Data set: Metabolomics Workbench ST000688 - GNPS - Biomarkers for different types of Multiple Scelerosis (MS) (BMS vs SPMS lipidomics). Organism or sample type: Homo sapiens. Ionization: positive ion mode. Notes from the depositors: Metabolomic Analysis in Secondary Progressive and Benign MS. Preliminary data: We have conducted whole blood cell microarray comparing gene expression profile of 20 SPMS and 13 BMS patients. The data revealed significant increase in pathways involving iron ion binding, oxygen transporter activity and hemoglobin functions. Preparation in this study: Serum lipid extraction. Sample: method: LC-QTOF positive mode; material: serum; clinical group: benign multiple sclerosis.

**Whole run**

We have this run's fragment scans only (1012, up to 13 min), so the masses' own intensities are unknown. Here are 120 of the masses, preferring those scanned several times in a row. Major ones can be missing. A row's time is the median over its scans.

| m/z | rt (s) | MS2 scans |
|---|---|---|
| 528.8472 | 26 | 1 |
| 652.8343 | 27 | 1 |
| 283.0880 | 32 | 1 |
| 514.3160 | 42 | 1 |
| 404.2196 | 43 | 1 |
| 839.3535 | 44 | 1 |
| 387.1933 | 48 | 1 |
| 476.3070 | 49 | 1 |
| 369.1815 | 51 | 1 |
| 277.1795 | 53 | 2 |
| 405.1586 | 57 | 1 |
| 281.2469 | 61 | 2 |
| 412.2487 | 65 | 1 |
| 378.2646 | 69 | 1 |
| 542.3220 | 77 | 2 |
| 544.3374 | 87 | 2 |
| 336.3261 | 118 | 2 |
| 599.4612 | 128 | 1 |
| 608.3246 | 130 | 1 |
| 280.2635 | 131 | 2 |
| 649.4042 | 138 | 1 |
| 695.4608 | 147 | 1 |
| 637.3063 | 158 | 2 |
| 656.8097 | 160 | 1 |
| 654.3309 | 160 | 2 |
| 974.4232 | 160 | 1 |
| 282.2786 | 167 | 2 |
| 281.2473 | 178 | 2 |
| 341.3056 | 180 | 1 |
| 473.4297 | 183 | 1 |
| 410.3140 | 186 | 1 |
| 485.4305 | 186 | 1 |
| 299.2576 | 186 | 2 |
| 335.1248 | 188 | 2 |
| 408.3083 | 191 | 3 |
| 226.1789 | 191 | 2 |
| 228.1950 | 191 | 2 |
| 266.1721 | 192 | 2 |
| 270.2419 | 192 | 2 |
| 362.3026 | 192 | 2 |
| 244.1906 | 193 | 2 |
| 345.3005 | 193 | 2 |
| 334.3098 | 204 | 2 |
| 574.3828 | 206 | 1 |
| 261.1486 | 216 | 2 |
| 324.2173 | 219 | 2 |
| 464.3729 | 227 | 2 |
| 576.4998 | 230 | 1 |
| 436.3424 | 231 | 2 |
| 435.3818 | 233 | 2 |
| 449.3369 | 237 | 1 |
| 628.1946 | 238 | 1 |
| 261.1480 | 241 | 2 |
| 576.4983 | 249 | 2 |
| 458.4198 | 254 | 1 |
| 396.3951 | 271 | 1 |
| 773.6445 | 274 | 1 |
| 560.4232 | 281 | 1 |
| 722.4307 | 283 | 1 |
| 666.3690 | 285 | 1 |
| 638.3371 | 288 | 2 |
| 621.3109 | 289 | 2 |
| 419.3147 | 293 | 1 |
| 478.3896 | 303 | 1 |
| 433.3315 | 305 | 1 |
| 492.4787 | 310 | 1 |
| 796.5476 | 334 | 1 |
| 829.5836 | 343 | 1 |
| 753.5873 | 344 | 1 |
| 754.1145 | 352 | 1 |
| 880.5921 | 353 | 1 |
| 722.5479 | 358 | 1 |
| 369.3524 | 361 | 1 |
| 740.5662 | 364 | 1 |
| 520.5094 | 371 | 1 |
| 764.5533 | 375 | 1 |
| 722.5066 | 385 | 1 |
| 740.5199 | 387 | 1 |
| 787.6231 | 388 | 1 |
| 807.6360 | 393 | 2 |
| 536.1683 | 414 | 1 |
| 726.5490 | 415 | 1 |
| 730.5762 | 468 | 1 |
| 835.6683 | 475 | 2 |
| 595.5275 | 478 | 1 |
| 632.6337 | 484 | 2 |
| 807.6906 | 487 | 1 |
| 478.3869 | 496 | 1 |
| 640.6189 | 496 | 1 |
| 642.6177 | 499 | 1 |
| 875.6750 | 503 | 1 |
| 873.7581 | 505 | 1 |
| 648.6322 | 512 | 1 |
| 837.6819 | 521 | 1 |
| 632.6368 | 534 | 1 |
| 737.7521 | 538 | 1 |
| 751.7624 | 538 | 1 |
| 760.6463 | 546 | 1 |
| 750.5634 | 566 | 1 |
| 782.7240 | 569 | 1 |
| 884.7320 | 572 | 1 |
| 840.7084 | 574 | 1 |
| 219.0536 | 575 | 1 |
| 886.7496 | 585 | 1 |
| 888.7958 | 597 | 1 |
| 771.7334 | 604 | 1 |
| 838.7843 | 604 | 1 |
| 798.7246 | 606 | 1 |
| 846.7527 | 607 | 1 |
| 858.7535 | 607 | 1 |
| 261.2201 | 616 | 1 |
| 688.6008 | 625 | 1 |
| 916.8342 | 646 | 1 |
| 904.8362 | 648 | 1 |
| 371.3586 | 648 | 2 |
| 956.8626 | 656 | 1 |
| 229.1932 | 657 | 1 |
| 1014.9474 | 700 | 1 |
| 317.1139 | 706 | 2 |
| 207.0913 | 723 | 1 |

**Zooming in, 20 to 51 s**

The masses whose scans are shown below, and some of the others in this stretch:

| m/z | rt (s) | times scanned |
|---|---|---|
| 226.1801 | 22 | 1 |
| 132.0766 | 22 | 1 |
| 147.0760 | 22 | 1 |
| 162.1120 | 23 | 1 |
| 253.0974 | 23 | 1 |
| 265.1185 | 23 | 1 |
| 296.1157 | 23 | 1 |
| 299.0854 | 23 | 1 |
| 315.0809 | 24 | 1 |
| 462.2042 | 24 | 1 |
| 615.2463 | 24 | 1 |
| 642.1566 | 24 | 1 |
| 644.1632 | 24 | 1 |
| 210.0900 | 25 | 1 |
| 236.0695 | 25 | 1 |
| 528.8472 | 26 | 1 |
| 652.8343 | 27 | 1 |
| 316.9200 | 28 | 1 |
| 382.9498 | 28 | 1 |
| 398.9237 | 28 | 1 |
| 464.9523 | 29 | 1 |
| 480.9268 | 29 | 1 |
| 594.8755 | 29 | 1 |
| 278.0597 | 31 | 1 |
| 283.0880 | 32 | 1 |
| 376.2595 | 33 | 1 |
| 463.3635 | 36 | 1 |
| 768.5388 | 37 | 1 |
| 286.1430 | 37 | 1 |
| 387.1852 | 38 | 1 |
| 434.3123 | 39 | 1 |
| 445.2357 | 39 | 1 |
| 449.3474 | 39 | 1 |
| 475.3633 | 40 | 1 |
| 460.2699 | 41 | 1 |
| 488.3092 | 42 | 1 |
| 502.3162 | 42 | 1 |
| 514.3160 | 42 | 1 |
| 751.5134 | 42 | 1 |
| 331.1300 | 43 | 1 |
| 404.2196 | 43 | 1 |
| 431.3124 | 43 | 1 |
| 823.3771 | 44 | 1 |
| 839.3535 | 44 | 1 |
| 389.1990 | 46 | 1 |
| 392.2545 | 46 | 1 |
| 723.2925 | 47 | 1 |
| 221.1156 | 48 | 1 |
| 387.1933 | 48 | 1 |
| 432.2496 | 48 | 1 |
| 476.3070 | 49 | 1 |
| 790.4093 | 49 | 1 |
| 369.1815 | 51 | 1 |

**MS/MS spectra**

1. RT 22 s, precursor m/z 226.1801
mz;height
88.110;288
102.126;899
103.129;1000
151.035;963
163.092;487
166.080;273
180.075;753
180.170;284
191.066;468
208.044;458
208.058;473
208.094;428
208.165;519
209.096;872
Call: Not annotated.

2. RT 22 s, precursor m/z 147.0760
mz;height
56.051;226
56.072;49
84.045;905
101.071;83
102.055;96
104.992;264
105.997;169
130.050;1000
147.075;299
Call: Likely Glutamine, NC(=O)CCC(N)C(=O)O (C5H10N2O3, [M+H]+).
Possible structures for C5H10N2O3 [M+H]+ (probability):
- Glutamine, NC(=O)CCC(N)C(=O)O: 86%
- [(1R)-1,4-diamino-4-oxobutyl] formate, NC(=O)CCC(N)OC=O: 3%
- something else: 11%
Peak assignments:
- 147.075 precursor
- 130.050 C5H8NO3+ loss of NH3
- 102.055 C4H8NO2+ loss of CH3NO
- 101.071 C4H9N2O+ loss of CH2O2
- 84.045 C4H6NO+ loss of CH5NO2

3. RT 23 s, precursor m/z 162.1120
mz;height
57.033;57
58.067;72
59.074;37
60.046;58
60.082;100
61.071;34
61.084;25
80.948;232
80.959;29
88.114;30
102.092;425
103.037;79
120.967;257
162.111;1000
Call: The ion is C7H16NO3+.

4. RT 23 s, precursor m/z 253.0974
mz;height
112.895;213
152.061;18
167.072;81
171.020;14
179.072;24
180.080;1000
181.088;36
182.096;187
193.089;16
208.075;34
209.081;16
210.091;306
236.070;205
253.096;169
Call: Tentatively Oxcarbazepine, NC(=O)N1c2ccccc2CC(=O)c2ccccc21 (C15H12N2O2, [M+H]+).
Possible structures for C15H12N2O2 [M+H]+ (probability):
- Oxcarbazepine, NC(=O)N1c2ccccc2CC(=O)c2ccccc21: 59%
- Carbamazepine-10,11-epoxide, NC(=O)N1c2ccccc2C2OC2c2ccccc21: 19%
- something else: 22%
Peak assignments:
- 253.096 precursor
- 236.070 C15H10NO2+ loss of NH3
- 210.091 C14H12NO+ loss of HNCO
- 182.096 C13H12N+ loss of C2HNO2
- 180.080 C13H10N+ loss of C2H3NO2

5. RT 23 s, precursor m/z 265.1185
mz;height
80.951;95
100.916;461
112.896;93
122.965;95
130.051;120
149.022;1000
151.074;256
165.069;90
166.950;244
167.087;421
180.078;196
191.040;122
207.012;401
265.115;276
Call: The ion is C13H17N2O4+. A better scan would help confirm this.

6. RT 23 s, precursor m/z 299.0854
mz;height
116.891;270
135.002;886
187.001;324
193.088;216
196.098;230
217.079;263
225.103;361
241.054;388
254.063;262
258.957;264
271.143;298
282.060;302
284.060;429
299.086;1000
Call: Best ion formula, uncertain: C16H15N2O2S+.
Peak assignments:
- 299.086 precursor
- 284.060 C15H12N2O2S+•
- 282.060 C16H12NO2S+ loss of NH3
- 254.063 C15H12NOS+ loss of CH3NO
- 241.054 C14H11NOS+•
- 225.103 C14H13N2O+ loss of C2H2OS
- 217.079 C12H13N2S+ loss of C4H2O2
- 193.088 C14H11N+•

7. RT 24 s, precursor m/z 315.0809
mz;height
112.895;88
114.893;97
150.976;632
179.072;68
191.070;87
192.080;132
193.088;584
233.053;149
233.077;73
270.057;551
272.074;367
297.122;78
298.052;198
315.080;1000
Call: Likely EDTA, O=C(O)CN(CCN(CC(=O)O)CC(=O)O)CC(=O)O (C10H16N2O8, [M+Na]+). This ion alone may not settle the call.
Peak assignments:
- 315.080 precursor
- 298.052 C10H13NNaO8+ loss of NH3
- 272.074 C9H15NNaO7+ loss of HNCO
- 270.057 C9H13NNaO7+ loss of CH3NO
- 233.077 C8H13N2O6+ (piece *N(CCN(CC(=O)O)CC(=O)O)CC(=O)O)
- 150.976 C3N2NaO4+

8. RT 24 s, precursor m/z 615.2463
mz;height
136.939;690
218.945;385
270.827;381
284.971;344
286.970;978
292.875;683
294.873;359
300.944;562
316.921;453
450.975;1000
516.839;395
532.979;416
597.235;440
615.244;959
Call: Best ion formula, uncertain: C33H35N4O8+. A better scan would help confirm this. Much of the strong signal is not assigned to this ion.

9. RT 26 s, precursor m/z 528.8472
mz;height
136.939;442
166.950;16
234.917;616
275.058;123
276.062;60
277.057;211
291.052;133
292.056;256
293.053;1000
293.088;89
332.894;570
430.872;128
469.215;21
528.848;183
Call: Likely inorganic or metal-containing ion. A better scan would help confirm this.

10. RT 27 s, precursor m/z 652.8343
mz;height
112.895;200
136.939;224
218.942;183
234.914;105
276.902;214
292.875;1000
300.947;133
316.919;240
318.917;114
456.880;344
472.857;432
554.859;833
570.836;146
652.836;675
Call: Likely inorganic or metal-containing ion.

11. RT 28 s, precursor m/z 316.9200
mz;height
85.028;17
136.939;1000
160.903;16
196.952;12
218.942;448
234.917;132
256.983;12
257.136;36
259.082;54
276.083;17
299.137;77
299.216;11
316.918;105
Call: Reads as salt cluster ion (C4H9O8PNaK2+).

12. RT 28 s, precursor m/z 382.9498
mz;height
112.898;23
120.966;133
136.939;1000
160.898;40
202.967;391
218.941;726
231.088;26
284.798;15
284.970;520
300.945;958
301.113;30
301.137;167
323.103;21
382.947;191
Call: Likely inorganic or metal-containing ion.

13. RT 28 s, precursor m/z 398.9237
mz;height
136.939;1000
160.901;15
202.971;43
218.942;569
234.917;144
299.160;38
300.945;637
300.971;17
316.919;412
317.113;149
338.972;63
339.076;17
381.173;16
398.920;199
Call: Likely inorganic or metal-containing ion.

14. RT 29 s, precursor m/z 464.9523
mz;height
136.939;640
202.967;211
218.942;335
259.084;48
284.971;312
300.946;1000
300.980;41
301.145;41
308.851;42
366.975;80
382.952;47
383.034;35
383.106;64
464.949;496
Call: Likely inorganic or metal-containing ion.

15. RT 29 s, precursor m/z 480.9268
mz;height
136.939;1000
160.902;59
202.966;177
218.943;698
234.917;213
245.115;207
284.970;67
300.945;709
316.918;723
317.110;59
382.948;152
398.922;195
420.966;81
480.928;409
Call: Likely inorganic or metal-containing ion.

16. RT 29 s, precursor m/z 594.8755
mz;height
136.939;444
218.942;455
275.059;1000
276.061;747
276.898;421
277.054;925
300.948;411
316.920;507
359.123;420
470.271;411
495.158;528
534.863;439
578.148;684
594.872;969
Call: Likely inorganic or metal-containing ion. A better scan would help confirm this.

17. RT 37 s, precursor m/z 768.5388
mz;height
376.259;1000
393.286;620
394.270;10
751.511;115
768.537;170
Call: Tentatively CC(C)(C)C(=O)Nc1cc(NC(=O)C(C)(C)C)cc(NC(=O)C(C)(C)C)c1 (C21H33N3O3, [2M+NH4]+). Class: Benzene and substituted derivatives. This ion alone may not settle the call.
Peak assignments:
- 768.537 precursor
- 751.511 C42H67N6O6+ loss of NH3
- 393.286 C21H37N4O3+
- 376.259 C21H34N3O3+

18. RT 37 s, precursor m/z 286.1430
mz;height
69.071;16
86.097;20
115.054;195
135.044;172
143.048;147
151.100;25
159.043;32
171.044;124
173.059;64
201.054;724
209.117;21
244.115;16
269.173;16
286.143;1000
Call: Neutral formula C17H19NO3 ([M+H]+); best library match Piperine, SMILES O=C(C=CC=Cc1ccc2c(c1)OCO2)N1CCCCC1.
Peak assignments:
- 286.143 precursor
- 201.054 C12H9O3+ (piece *C(=O)C=CC=Cc1ccc2c(c1)OCO2)
- 173.059 C11H9O2+ (piece *C=CC=Cc1ccc2c(c1)OCO2)
- 171.044 C11H7O2+
- 159.043 C10H7O2+
- 143.048 C10H7O+
- 135.044 C8H7O2+
- 115.054 C9H7+
- 86.097 C5H12N+ (piece *N1CCCCC1)
- 69.071 C5H9+

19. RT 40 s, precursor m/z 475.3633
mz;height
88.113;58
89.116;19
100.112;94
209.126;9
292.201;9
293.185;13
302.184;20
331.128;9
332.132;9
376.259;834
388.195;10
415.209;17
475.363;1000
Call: Low-mass fragments fit 100.112 C6H14N+, 88.113 C5H14N+.

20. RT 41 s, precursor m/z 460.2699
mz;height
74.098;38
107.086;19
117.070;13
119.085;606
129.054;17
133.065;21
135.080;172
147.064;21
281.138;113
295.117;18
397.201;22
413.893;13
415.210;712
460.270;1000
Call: Best ion formula, uncertain: C26H38NO6+.
Peak assignments:
- 460.270 precursor
- 415.210 C24H31O6+ loss of C2H7N
- 281.138 C15H21O5+
- 135.080 C9H11O+
- 119.085 C9H11+

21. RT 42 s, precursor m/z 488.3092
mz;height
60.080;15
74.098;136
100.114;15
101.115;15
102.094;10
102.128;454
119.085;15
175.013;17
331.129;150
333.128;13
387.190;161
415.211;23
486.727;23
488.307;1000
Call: Low-mass fragments fit 102.128 C6H16N+. Ranked ion formulas (unconfirmed): C23H48NNaO6P+ 0.10.

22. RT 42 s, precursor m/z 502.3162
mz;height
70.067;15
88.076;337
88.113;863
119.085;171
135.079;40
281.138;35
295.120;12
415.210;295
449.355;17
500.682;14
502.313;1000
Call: Ranked ion formulas (unconfirmed): C29H44NO6+ 0.61. Assuming C29H44NO6+: assigned ions: 415.210 C24H31O6+, 281.138 C15H21O5+, 119.085 C9H11+.

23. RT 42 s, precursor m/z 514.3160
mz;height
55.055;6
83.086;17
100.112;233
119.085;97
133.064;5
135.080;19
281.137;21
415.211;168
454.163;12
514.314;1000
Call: Ranked ion formulas (unconfirmed): C30H44NO6+ 0.60. Assuming C30H44NO6+: assigned ions: 415.211 C24H31O6+, 281.137 C15H21O5+, 135.080 C9H11O+, 119.085 C9H11+, 100.112 C6H14N+, 83.086 C6H11+.

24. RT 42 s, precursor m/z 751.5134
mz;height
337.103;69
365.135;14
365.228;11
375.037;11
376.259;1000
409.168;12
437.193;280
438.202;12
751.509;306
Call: Best ion formula, uncertain: C42H67N6O6+. This ion alone may not settle the call.
Peak assignments:
- 751.509 precursor
- 376.259 C21H34N3O3+

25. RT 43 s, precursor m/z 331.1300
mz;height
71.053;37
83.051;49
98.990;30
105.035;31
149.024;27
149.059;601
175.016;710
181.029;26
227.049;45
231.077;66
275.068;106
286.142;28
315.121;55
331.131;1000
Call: Neutral losses: C4H8 to 275.068. Ranked ion formulas (unconfirmed): C20H20NaO3+ 0.08.

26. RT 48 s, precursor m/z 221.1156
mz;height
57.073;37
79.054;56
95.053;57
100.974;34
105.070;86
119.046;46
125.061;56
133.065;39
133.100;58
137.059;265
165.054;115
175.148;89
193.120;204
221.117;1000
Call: Best ion formula, uncertain: C13H17O3+. This spectrum alone may not be enough to confirm it.

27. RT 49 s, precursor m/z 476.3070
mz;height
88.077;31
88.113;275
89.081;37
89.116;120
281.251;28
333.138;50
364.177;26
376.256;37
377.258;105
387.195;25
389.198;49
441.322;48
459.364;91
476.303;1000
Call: Low-mass fragments fit 88.113 C5H14N+, 88.077 C4H10NO+.

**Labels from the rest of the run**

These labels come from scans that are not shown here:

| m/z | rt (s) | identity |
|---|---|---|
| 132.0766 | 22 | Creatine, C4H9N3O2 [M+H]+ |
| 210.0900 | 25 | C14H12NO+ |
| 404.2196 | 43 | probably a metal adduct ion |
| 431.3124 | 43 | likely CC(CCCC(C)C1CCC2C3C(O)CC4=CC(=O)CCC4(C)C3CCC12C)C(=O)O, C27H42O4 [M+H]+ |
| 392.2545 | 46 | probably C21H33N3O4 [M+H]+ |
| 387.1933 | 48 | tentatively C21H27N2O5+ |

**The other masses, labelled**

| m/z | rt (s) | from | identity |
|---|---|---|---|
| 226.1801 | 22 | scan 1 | no label |
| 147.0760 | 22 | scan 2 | likely Glutamine, C5H10N2O3 [M+H]+ |
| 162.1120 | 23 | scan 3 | probably C7H16NO3+ |
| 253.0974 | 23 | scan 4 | tentatively Oxcarbazepine, C15H12N2O2 [M+H]+ |
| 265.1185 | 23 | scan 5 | probably C13H17N2O4+ |
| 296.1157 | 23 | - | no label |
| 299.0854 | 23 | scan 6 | tentatively C16H15N2O2S+ |
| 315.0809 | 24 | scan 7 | likely EDTA, C10H16N2O8 [M+Na]+, usually a lab contaminant |
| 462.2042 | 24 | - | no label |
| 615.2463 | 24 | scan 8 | tentatively C33H35N4O8+ (the spectrum may be mixed) |
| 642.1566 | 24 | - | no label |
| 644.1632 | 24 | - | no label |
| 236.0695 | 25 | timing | probably [M+H-NH3]+ of the molecule that gives 253.0974 (tentatively Oxcarbazepine) |
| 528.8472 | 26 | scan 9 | probably an inorganic or metal-containing ion |
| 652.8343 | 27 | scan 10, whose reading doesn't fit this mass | no label |
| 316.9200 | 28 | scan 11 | probably a salt cluster ion |
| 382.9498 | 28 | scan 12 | probably an inorganic or metal-containing ion |
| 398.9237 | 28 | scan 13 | probably an inorganic or metal-containing ion |
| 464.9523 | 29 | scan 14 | probably an inorganic or metal-containing ion |
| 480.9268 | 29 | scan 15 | probably an inorganic or metal-containing ion |
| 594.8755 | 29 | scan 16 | probably an inorganic or metal-containing ion |
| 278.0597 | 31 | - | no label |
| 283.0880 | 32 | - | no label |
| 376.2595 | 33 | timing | probably [M+H]+ of the molecule that gives 768.5388 (C21H33N3O3), usually a lab contaminant |
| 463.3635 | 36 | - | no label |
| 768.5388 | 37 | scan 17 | tentatively CC(C)(C)C(=O)Nc1cc(NC(=O)C(C)(C)C)cc(NC(=O)C(C)(C)C)c1, C21H33N3O3 [2M+NH4]+, usually a lab contaminant |
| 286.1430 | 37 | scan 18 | putatively Piperine, C17H19NO3 [M+H]+ |
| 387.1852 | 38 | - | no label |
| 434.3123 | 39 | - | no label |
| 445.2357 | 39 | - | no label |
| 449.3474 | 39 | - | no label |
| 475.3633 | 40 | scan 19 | no label |
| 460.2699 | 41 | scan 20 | tentatively C26H38NO6+ |
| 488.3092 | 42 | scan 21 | no label |
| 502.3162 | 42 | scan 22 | no label |
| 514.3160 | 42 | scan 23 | no label |
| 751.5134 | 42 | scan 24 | tentatively C42H67N6O6+ |
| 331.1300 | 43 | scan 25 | no label |
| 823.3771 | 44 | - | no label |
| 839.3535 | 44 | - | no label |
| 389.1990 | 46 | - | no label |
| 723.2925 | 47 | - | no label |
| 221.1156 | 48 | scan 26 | tentatively C13H17O3+ |
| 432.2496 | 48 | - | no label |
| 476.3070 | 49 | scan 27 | no label |
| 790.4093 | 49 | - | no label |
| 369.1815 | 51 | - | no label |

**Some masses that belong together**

- At 23 s, 2 masses probably come from one molecule, tentatively Oxcarbazepine (C15H12N2O2): 253.0974 [M+H]+ and 236.0695 [M+H-NH3]+.
- At 37 s, 2 masses probably come from one molecule, tentatively CC(C)(C)C(=O)Nc1cc(NC(=O)C(C)(C)C)cc(NC(=O)C(C)(C)C)c1 (C21H33N3O3), usually a lab contaminant: 768.5388 [2M+NH4]+ and 376.2595 [M+H]+.